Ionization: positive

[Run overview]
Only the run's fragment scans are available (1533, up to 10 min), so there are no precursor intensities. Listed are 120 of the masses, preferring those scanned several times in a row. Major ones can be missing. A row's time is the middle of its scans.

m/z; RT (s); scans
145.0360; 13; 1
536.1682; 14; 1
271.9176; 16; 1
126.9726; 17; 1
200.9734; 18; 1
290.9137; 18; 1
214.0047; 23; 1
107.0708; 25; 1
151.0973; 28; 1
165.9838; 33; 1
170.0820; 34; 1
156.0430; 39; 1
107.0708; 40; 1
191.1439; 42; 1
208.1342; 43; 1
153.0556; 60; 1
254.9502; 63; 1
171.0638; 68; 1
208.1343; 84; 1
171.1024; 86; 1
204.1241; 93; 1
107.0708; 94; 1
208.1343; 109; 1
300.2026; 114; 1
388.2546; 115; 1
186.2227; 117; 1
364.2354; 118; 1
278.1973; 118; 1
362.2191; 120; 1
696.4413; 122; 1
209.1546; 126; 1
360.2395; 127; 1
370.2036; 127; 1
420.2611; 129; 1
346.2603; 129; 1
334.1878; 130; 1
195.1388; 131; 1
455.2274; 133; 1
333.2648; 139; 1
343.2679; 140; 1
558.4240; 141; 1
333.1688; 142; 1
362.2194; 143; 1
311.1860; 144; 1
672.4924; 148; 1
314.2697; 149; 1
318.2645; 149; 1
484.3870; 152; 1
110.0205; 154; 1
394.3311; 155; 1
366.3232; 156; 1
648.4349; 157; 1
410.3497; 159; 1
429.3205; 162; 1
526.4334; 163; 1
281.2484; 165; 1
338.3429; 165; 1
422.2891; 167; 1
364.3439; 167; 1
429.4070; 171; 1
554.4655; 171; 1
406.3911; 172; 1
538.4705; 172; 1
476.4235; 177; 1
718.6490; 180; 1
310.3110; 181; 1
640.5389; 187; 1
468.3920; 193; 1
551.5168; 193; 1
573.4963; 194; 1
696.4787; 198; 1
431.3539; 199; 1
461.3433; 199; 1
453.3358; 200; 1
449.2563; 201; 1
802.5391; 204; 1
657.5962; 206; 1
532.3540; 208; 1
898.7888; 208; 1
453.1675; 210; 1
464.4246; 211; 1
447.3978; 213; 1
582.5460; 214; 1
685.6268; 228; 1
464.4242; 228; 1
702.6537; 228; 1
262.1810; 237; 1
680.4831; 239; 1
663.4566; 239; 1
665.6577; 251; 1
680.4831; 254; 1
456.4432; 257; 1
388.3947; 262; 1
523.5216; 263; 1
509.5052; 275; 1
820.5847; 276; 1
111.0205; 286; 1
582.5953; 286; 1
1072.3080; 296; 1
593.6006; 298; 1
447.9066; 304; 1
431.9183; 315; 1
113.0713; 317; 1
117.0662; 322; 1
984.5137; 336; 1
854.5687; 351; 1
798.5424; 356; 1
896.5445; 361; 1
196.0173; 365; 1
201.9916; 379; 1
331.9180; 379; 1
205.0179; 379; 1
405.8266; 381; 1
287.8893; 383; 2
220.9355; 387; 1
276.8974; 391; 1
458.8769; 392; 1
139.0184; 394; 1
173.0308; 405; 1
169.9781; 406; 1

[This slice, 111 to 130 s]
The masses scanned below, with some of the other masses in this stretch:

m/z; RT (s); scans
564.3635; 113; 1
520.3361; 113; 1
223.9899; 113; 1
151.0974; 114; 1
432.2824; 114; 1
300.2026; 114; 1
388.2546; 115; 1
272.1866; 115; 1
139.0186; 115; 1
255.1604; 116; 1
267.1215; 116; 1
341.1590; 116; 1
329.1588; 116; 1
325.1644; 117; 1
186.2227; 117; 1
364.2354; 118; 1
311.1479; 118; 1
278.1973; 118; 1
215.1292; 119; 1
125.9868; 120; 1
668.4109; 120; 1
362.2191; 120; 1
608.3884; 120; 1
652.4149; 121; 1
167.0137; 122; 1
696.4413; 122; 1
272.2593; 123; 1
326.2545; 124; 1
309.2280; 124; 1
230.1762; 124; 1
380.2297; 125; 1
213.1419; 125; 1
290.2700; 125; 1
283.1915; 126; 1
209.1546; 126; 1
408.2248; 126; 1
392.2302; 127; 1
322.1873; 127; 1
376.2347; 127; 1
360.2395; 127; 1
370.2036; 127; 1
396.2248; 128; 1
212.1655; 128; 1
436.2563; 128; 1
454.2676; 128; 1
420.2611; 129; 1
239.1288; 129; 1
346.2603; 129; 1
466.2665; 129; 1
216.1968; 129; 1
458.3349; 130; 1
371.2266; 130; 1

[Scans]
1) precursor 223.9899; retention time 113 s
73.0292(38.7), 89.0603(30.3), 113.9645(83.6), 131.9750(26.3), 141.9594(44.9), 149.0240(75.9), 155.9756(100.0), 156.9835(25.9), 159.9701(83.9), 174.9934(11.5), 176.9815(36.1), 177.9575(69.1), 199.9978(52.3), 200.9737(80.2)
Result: Reads as inorganic or metal-containing ion. Confidence 0.80.

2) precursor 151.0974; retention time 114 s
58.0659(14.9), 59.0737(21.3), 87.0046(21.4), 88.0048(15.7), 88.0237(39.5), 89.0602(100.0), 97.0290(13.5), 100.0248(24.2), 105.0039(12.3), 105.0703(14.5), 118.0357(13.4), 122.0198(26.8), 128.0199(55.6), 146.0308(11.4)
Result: Likely formula C6H14O4 ([M+H]+, ion C6H15O4+). Much of the strong signal is not assigned to this ion.

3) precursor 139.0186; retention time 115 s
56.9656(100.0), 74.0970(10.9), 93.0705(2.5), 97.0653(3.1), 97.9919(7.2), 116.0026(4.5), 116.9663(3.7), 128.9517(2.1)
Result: Reads as inorganic or metal-containing ion. Confidence 0.80.

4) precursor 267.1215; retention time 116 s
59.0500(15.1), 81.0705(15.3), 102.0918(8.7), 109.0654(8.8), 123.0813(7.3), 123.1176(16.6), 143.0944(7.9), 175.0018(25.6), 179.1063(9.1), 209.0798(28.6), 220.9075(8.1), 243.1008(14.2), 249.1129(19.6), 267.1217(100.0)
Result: Fragments with one fitting formula: 123.1176 C9H15+, 123.0813 C8H11O+, 109.0654 C7H9O+, 102.0918 C5H12NO+, 81.0705 C6H9+, 59.0500 C3H7O+.

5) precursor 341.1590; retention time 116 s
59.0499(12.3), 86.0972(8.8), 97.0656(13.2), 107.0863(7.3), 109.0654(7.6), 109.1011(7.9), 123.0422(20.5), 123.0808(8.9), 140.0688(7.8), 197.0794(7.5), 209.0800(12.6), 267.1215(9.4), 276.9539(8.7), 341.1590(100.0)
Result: Fragments with one fitting formula: 109.1011 C8H13+, 109.0654 C7H9O+, 107.0863 C8H11+, 97.0656 C6H9O+, 86.0972 C5H12N+, 59.0499 C3H7O+.

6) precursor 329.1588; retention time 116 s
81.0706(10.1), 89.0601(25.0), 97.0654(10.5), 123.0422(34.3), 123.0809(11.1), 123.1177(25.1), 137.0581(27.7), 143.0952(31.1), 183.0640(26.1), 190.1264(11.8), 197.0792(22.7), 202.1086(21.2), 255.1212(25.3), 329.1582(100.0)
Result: Fragments with one fitting formula: 123.1177 C9H15+, 97.0654 C6H9O+, 89.0601 C4H9O2+, 81.0706 C6H9+.

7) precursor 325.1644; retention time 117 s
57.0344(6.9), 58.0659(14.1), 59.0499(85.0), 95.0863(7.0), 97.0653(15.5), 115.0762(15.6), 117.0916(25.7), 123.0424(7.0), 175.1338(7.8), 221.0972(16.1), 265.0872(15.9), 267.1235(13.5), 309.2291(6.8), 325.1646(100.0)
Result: Ion formula probably C20H22NO3+. The selected precursor is its M+1 isotope peak. Confidence 0.60.

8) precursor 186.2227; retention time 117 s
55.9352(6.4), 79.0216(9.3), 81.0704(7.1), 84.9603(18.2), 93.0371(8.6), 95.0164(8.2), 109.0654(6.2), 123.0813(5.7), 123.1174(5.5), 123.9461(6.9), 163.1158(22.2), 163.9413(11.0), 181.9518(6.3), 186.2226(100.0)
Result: Ion formula probably C12H28N+. This spectrum alone may not be enough to confirm it.

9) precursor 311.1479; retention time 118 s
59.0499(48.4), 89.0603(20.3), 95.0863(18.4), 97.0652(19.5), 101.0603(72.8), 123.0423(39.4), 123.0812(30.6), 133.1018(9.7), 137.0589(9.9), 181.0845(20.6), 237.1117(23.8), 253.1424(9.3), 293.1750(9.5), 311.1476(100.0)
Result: Fragments with one fitting formula: 133.1018 C10H13+, 123.0812 C8H11O+, 101.0603 C5H9O2+, 97.0652 C6H9O+, 95.0863 C7H11+, 89.0603 C4H9O2+, 59.0499 C3H7O+.

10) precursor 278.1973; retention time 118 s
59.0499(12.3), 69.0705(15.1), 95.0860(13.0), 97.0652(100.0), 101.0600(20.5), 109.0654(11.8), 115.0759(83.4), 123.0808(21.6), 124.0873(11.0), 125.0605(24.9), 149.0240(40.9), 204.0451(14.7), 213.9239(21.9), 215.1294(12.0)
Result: Likely formula C13H24O5 ([M+NH4]+, ion C13H28NO5+). Confidence 0.77.
Assigned peaks:
  59.0499 C3H7O+
  69.0705 C5H9+
  95.0860 C7H11+
  97.0652 C6H9O+
  101.0600 C5H9O2+
  109.0654 C7H9O+
  115.0759 C6H11O2+
  123.0808 C8H11O+
  125.0605 C7H9O2+
  215.1294 C11H19O4+

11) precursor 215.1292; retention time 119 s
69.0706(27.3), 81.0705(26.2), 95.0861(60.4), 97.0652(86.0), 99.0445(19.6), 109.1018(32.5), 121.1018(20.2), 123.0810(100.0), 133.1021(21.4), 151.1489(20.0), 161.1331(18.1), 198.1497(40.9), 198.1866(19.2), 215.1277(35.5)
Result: Likely formula C11H18O4 ([M+H]+, ion C11H19O4+). Confidence 0.91.
Assigned peaks:
  69.0706 C5H9+
  81.0705 C6H9+
  95.0861 C7H11+
  97.0652 C6H9O+
  99.0445 C5H7O2+
  109.1018 C8H13+
  121.1018 C9H13+ (loss of C2H6O4)
  123.0810 C8H11O+ (loss of C3H8O3)
  133.1021 C10H13+
  215.1277 precursor

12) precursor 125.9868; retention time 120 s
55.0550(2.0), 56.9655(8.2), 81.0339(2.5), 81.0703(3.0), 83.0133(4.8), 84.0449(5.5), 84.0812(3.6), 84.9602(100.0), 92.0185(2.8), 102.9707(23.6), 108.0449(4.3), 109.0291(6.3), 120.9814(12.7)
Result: Probably not a sample metabolite as such: calcium adduct ion, CaC3H4NO2+. Confidence 0.65.

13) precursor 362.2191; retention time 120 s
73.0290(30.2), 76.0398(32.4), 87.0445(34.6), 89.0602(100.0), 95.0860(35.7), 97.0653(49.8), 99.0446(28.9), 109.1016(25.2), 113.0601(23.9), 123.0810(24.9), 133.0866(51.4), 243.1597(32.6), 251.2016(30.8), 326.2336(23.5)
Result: Ion formula probably C17H32NO7+. Confidence 0.79.
Assigned peaks:
  73.0290 C3H5O2+
  87.0445 C4H7O2+
  89.0602 C4H9O2+
  95.0860 C7H11+
  97.0653 C6H9O+
  99.0446 C5H7O2+
  109.1016 C8H13+
  113.0601 C6H9O2+
  123.0810 C8H11O+
  133.0866 C6H13O3+
  243.1597 C13H23O4+
  251.2016 C16H27O2+

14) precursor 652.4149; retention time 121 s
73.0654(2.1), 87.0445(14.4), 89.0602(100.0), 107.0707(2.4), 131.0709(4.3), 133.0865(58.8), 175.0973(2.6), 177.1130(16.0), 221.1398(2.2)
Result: Tentative: HO-PEG14-OH (C28H58O15, [M+NH4]+), OCCOCCOCCOCCOCCOCCOCCOCCOCCOCCOCCOCCOCCOCCO, or a close isomer.
Assigned peaks:
  73.0654 C4H9O+
  87.0445 C4H7O2+
  89.0602 C4H9O2+
  131.0709 C6H11O3+
  133.0865 C6H13O3+
  175.0973 C8H15O4+
  177.1130 C8H17O4+
  221.1398 C10H21O5+

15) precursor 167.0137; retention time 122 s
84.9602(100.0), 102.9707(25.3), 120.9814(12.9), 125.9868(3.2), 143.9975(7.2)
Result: Reads as inorganic or metal-containing ion. Confidence 0.80.

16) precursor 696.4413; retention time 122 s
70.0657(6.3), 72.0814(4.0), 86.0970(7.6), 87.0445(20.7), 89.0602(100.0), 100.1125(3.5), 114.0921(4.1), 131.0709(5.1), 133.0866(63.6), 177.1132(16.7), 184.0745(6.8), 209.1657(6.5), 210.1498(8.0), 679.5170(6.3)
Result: [M+NH4]+ of C30H62O16, probably HO-PEG15-OH, OCCOCCOCCOCCOCCOCCOCCOCCOCCOCCOCCOCCOCCOCCOCCO. Confidence 0.87. Class: Organooxygen compounds.
Assigned peaks:
  87.0445 C4H7O2+
  89.0602 C4H9O2+ (*CCOCCO)
  131.0709 C6H11O3+
  133.0866 C6H13O3+ (*CCOCCOCCO)
  177.1132 C8H17O4+ (*CCOCCOCCOCCO)
  210.1498 C12H20NO2+
Possible structures for C30H62O16 [M+NH4]+ (probability):
  HO-PEG15-OH, OCCOCCOCCOCCOCCOCCOCCOCCOCCOCCOCCOCCOCCOCCOCCO 0.87
  something else 0.13

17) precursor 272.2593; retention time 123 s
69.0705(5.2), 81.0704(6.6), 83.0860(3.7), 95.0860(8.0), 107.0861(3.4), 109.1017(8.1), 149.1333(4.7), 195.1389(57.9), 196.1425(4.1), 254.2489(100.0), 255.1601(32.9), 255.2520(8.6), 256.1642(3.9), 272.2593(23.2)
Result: Composition C16H34NO2+; not identified further. Confidence 0.95.
Assigned peaks:
  69.0705 C5H9+
  81.0704 C6H9+
  95.0860 C7H11+
  109.1017 C8H13+
  149.1333 C11H17+
  254.2489 C16H32NO+ (loss of H2O)
  272.2593 precursor

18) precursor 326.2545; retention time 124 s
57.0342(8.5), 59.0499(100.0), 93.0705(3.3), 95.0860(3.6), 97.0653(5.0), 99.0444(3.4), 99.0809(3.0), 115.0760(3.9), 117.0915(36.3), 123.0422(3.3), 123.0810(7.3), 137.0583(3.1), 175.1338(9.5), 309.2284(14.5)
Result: Tentatively PPG (5), CC(O)COC(C)COC(C)COC(C)COC(C)CO (C15H32O6, [M+NH4]+). Confidence 0.68. Class: Organooxygen compounds.
Assigned peaks:
  57.0342 C3H5O+
  59.0499 C3H7O+
  97.0653 C6H9O+
  117.0915 C6H13O2+
  123.0810 C8H11O+
  175.1338 C9H19O3+
  309.2284 C15H33O6+ (loss of NH3)
Possible structures for C15H32O6 [M+NH4]+ (probability):
  PPG (5), CC(O)COC(C)COC(C)COC(C)COC(C)CO 0.68
  OCCCOCCCOCCCOCCCOCCCO 0.09
  CC(O)COCC(C)OC(C)COCC(C)OC(C)CO 0.03
  something else 0.20

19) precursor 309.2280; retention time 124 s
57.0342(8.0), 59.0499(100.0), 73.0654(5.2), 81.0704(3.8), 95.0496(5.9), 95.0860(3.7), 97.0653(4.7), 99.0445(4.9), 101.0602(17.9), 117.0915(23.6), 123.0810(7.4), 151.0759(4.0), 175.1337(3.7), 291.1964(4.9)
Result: Elutes with scan 18, and the two masses fit one molecule, C15H32O6, as [M+NH4]+ there and [M+H]+ here. That would make the ion C15H33O6+.
Assigned peaks:
  57.0342 C3H5O+
  59.0499 C3H7O+
  73.0654 C4H9O+
  95.0496 C6H7O+
  97.0653 C6H9O+
  99.0445 C5H7O2+
  101.0602 C5H9O2+
  117.0915 C6H13O2+
  123.0810 C8H11O+
Possible structures for C15H32O6 [M+H]+ (probability):
  PPG (5), CC(O)COC(C)COC(C)COC(C)COC(C)CO 0.22
  something else 0.78

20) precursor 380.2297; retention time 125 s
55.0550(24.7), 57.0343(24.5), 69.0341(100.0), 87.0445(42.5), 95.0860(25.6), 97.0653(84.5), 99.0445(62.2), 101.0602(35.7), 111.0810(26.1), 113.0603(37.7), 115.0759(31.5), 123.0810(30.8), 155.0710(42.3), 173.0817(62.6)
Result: Likely formula C17H30O8 ([M+NH4]+, ion C17H34NO8+). Confidence 0.92.
Assigned peaks:
  55.0550 C4H7+
  57.0343 C3H5O+
  69.0341 C4H5O+
  87.0445 C4H7O2+
  95.0860 C7H11+
  97.0653 C6H9O+
  99.0445 C5H7O2+
  101.0602 C5H9O2+
  111.0810 C7H11O+
  113.0603 C6H9O2+
  115.0759 C6H11O2+
  123.0810 C8H11O+
  155.0710 C8H11O3+
  173.0817 C8H13O4+

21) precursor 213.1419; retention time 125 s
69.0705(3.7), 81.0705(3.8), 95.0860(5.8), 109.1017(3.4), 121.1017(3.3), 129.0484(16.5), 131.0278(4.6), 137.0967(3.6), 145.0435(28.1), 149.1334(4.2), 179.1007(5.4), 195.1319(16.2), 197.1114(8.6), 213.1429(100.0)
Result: Mass differences fit H2O to 195.1319. Fragments with one fitting formula: 149.1334 C11H17+, 121.1017 C9H13+, 109.1017 C8H13+, 95.0860 C7H11+, 81.0705 C6H9+, 69.0705 C5H9+.

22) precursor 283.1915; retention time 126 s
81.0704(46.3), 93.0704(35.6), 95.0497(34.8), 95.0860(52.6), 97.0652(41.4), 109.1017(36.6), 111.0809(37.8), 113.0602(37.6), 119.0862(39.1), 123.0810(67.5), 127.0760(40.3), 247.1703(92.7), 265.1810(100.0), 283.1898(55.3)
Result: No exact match. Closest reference: FA 18:2;O3 ([M+H-H2O]+ 311.2217), shifted by -28.0313 (-C2H4). Ion formula C16H27O4+. The link is tentative.
Assigned peaks:
  81.0704 C6H9+
  93.0704 C7H9+
  95.0497 C6H7O+
  95.0860 C7H11+
  97.0652 C6H9O+
  109.1017 C8H13+
  111.0809 C7H11O+
  119.0862 C9H11+
  123.0810 C8H11O+
  247.1703 C16H23O2+ (loss of 2 H2O)
  265.1810 C16H25O3+ (loss of H2O)
  283.1898 precursor

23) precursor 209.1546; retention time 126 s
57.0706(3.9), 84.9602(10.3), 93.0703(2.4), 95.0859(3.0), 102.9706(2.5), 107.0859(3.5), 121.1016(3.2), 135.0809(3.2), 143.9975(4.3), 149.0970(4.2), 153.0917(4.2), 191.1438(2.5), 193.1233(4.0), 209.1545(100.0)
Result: Likely formula C13H20O2 ([M+H]+, ion C13H21O2+). Confidence 0.87.
Assigned peaks:
  57.0706 C4H9+
  93.0703 C7H9+
  95.0859 C7H11+
  107.0859 C8H11+
  121.1016 C9H13+ (loss of C4H8O2)
  135.0809 C9H11O+ (loss of C4H10O)
  149.0970 C10H13O+ (loss of C3H8O)
  153.0917 C9H13O2+ (loss of C4H8)
  191.1438 C13H19O+ (loss of H2O)
  193.1233 C12H17O2+ (loss of CH4)
  209.1545 precursor

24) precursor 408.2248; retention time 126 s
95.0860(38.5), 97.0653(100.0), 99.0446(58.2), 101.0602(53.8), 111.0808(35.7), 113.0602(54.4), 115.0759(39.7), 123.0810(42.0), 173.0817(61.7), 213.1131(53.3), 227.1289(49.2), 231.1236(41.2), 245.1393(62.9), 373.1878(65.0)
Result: Likely formula C18H30O9 ([M+NH4]+, ion C18H34NO9+). Confidence 0.93.
Assigned peaks:
  95.0860 C7H11+
  97.0653 C6H9O+
  99.0446 C5H7O2+
  101.0602 C5H9O2+
  111.0808 C7H11O+
  113.0602 C6H9O2+
  115.0759 C6H11O2+
  123.0810 C8H11O+
  173.0817 C8H13O4+
  213.1131 C11H17O4+
  227.1289 C12H19O4+
  231.1236 C11H19O5+
  245.1393 C12H21O5+
  373.1878 C18H29O8+ (loss of H2O + NH3)

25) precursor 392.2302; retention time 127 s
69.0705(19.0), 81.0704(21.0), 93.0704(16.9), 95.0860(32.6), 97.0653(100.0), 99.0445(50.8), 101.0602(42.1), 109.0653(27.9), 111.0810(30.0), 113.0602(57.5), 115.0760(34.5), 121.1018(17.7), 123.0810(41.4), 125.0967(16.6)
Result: Likely formula C18H30O8 ([M+NH4]+, ion C18H34NO8+). Confidence 0.96.
Assigned peaks:
  69.0705 C5H9+
  81.0704 C6H9+
  93.0704 C7H9+
  95.0860 C7H11+
  97.0653 C6H9O+
  99.0445 C5H7O2+
  101.0602 C5H9O2+
  109.0653 C7H9O+
  111.0810 C7H11O+
  113.0602 C6H9O2+
  115.0760 C6H11O2+
  121.1018 C9H13+
  123.0810 C8H11O+
  125.0967 C8H13O+
Possible structures for C18H30O8 [M+NH4]+ (probability):
  CC(OCC1CO1)C(OCC1CO1)C(OCC1CO1)C(C)OCC1CO1 0.07
  C(OCC(COCC1CO1)C(COCC1CO1)COCC1CO1)C1CO1 0.04
  something else 0.89

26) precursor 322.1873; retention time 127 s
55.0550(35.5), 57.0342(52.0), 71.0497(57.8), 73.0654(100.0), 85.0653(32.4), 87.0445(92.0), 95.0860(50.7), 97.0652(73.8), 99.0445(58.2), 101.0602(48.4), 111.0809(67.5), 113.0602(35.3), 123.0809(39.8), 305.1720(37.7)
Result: Likely formula C14H24O7 ([M+NH4]+, ion C14H28NO7+). Confidence 0.85.
Assigned peaks:
  55.0550 C4H7+
  57.0342 C3H5O+
  71.0497 C4H7O+
  73.0654 C4H9O+
  85.0653 C5H9O+
  87.0445 C4H7O2+
  95.0860 C7H11+
  97.0652 C6H9O+
  99.0445 C5H7O2+
  101.0602 C5H9O2+
  111.0809 C7H11O+
  113.0602 C6H9O2+
  123.0809 C8H11O+

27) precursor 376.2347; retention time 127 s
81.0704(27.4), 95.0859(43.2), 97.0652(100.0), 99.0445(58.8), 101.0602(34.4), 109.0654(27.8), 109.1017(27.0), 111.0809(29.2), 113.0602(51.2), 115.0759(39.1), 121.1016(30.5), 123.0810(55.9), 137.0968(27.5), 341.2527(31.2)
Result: Ion formula probably C18H34NO7+. Confidence 0.65.
Assigned peaks:
  81.0704 C6H9+
  95.0859 C7H11+
  97.0652 C6H9O+
  99.0445 C5H7O2+
  101.0602 C5H9O2+
  109.0654 C7H9O+
  109.1017 C8H13+
  111.0809 C7H11O+
  113.0602 C6H9O2+
  115.0759 C6H11O2+
  121.1016 C9H13+
  123.0810 C8H11O+
  137.0968 C9H13O+

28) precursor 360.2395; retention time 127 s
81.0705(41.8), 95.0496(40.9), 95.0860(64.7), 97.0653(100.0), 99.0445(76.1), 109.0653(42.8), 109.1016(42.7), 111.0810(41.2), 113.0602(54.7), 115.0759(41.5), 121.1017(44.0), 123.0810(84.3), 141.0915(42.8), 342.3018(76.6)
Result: Ion formula probably C18H34NO6+. Confidence 0.79.
Assigned peaks:
  81.0705 C6H9+
  95.0496 C6H7O+
  95.0860 C7H11+
  97.0653 C6H9O+
  99.0445 C5H7O2+
  109.0653 C7H9O+
  109.1016 C8H13+
  111.0810 C7H11O+
  113.0602 C6H9O2+
  115.0759 C6H11O2+
  121.1017 C9H13+
  123.0810 C8H11O+
  141.0915 C8H13O2+

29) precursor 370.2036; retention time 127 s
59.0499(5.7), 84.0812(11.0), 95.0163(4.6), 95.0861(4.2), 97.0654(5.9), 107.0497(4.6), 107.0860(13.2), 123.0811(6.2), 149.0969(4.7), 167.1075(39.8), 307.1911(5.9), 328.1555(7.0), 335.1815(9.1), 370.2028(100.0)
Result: Level 4: C22H28NO4+.
Assigned peaks:
  59.0499 C3H7O+
  84.0812 C5H10N+
  95.0861 C7H11+
  97.0654 C6H9O+
  107.0497 C7H7O+
  107.0860 C8H11+
  123.0811 C8H11O+
  149.0969 C10H13O+
  167.1075 C10H15O2+
  328.1555 C19H22NO4+ (loss of C3H6)
  370.2028 precursor

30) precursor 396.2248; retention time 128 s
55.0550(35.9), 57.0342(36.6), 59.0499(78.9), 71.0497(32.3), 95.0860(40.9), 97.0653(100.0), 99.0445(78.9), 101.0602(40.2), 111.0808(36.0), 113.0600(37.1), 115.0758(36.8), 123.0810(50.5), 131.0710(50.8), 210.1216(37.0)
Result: Likely formula C17H30O9 ([M+NH4]+, ion C17H34NO9+). Confidence 0.78.
Assigned peaks:
  55.0550 C4H7+
  57.0342 C3H5O+
  59.0499 C3H7O+
  71.0497 C4H7O+
  95.0860 C7H11+
  97.0653 C6H9O+
  99.0445 C5H7O2+
  101.0602 C5H9O2+
  111.0808 C7H11O+
  113.0600 C6H9O2+
  115.0758 C6H11O2+
  123.0810 C8H11O+
  131.0710 C6H11O3+

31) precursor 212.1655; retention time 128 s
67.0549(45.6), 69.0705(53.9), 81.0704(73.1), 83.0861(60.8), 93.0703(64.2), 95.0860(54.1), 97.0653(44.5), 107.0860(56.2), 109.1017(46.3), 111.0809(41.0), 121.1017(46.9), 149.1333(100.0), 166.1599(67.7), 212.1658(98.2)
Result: Composition C12H22NO2+; not identified further. Confidence 1.00.
Assigned peaks:
  67.0549 C5H7+
  69.0705 C5H9+
  81.0704 C6H9+
  83.0861 C6H11+
  93.0703 C7H9+
  95.0860 C7H11+
  97.0653 C6H9O+
  107.0860 C8H11+
  109.1017 C8H13+
  111.0809 C7H11O+
  121.1017 C9H13+ (loss of C3H9NO2)
  149.1333 C11H17+ (loss of CH5NO2)
  166.1599 C11H20N+ (loss of CH2O2)
  212.1658 precursor

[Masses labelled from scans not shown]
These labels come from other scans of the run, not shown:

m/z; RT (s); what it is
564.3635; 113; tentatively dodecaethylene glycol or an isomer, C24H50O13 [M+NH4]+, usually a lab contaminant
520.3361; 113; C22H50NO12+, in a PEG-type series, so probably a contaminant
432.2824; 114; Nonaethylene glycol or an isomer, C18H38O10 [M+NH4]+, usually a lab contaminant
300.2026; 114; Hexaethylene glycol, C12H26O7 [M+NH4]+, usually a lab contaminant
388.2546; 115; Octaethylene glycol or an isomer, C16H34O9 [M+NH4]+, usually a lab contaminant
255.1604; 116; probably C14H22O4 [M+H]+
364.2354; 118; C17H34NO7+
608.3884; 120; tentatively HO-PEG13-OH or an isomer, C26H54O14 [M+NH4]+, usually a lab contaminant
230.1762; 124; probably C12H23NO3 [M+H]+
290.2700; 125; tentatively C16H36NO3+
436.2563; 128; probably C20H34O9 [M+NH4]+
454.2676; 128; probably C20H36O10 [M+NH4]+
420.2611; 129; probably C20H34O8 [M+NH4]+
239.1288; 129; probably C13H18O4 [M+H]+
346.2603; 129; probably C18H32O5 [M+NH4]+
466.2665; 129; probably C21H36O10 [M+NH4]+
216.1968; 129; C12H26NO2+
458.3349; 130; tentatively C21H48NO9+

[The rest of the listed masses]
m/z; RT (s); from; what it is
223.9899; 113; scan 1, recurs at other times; probably an inorganic or metal-containing ion (perhaps background, or a peak's tail)
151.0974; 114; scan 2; probably C6H14O4 [M+H]+ (the spectrum may be mixed)
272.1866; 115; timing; probably [M+NH4]+ of the molecule that gives 255.1604 (C14H22O4)
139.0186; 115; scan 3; probably an inorganic or metal-containing ion
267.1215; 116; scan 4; unknown
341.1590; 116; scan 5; unknown
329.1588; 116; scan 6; unknown
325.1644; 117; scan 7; perhaps an isotope peak of C20H22NO3+
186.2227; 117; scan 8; tentatively C12H28N+
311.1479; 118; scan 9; unknown
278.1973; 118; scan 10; probably C13H24O5 [M+NH4]+
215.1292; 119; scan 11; probably C11H18O4 [M+H]+
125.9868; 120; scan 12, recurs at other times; probably a calcium adduct ion (perhaps background, or a peak's tail)
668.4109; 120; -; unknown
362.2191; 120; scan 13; tentatively C17H32NO7+
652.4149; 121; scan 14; tentatively HO-PEG14-OH or an isomer, C28H58O15 [M+NH4]+, usually a lab contaminant
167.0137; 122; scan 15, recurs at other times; probably an inorganic or metal-containing ion (perhaps background, or a peak's tail)
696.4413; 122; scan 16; likely HO-PEG15-OH, C30H62O16 [M+NH4]+, usually a lab contaminant
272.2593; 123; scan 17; C16H34NO2+
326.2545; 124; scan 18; tentatively PPG (5), C15H32O6 [M+NH4]+, usually a lab contaminant
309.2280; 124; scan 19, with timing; probably [M+H]+ of the molecule that gives 326.2545 (tentatively PPG (5)), usually a lab contaminant
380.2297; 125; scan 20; probably C17H30O8 [M+NH4]+
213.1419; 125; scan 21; unknown
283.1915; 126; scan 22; C16H27O4+
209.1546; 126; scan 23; probably C13H20O2 [M+H]+
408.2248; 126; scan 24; probably C18H30O9 [M+NH4]+
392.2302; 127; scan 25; probably C18H30O8 [M+NH4]+
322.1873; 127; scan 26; probably C14H24O7 [M+NH4]+
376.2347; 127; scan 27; tentatively C18H34NO7+
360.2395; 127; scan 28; tentatively C18H34NO6+
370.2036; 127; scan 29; C22H28NO4+
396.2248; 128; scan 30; probably C17H30O9 [M+NH4]+
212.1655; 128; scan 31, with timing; probably [M+H-H2O]+ of the molecule that gives 230.1762 (C12H23NO3)
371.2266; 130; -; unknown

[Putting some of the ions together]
- At 116 s, 2 masses probably come from one molecule, C14H22O4: 255.1604 [M+H]+ and 272.1866 [M+NH4]+.
- At 124 s, 2 masses probably come from one molecule, tentatively PPG (5) (C15H32O6), usually a lab contaminant: 326.2545 [M+NH4]+ and 309.2280 [M+H]+.
- At 124 s, 2 masses probably come from one molecule, C12H23NO3: 230.1762 [M+H]+ and 212.1655 [M+H-H2O]+.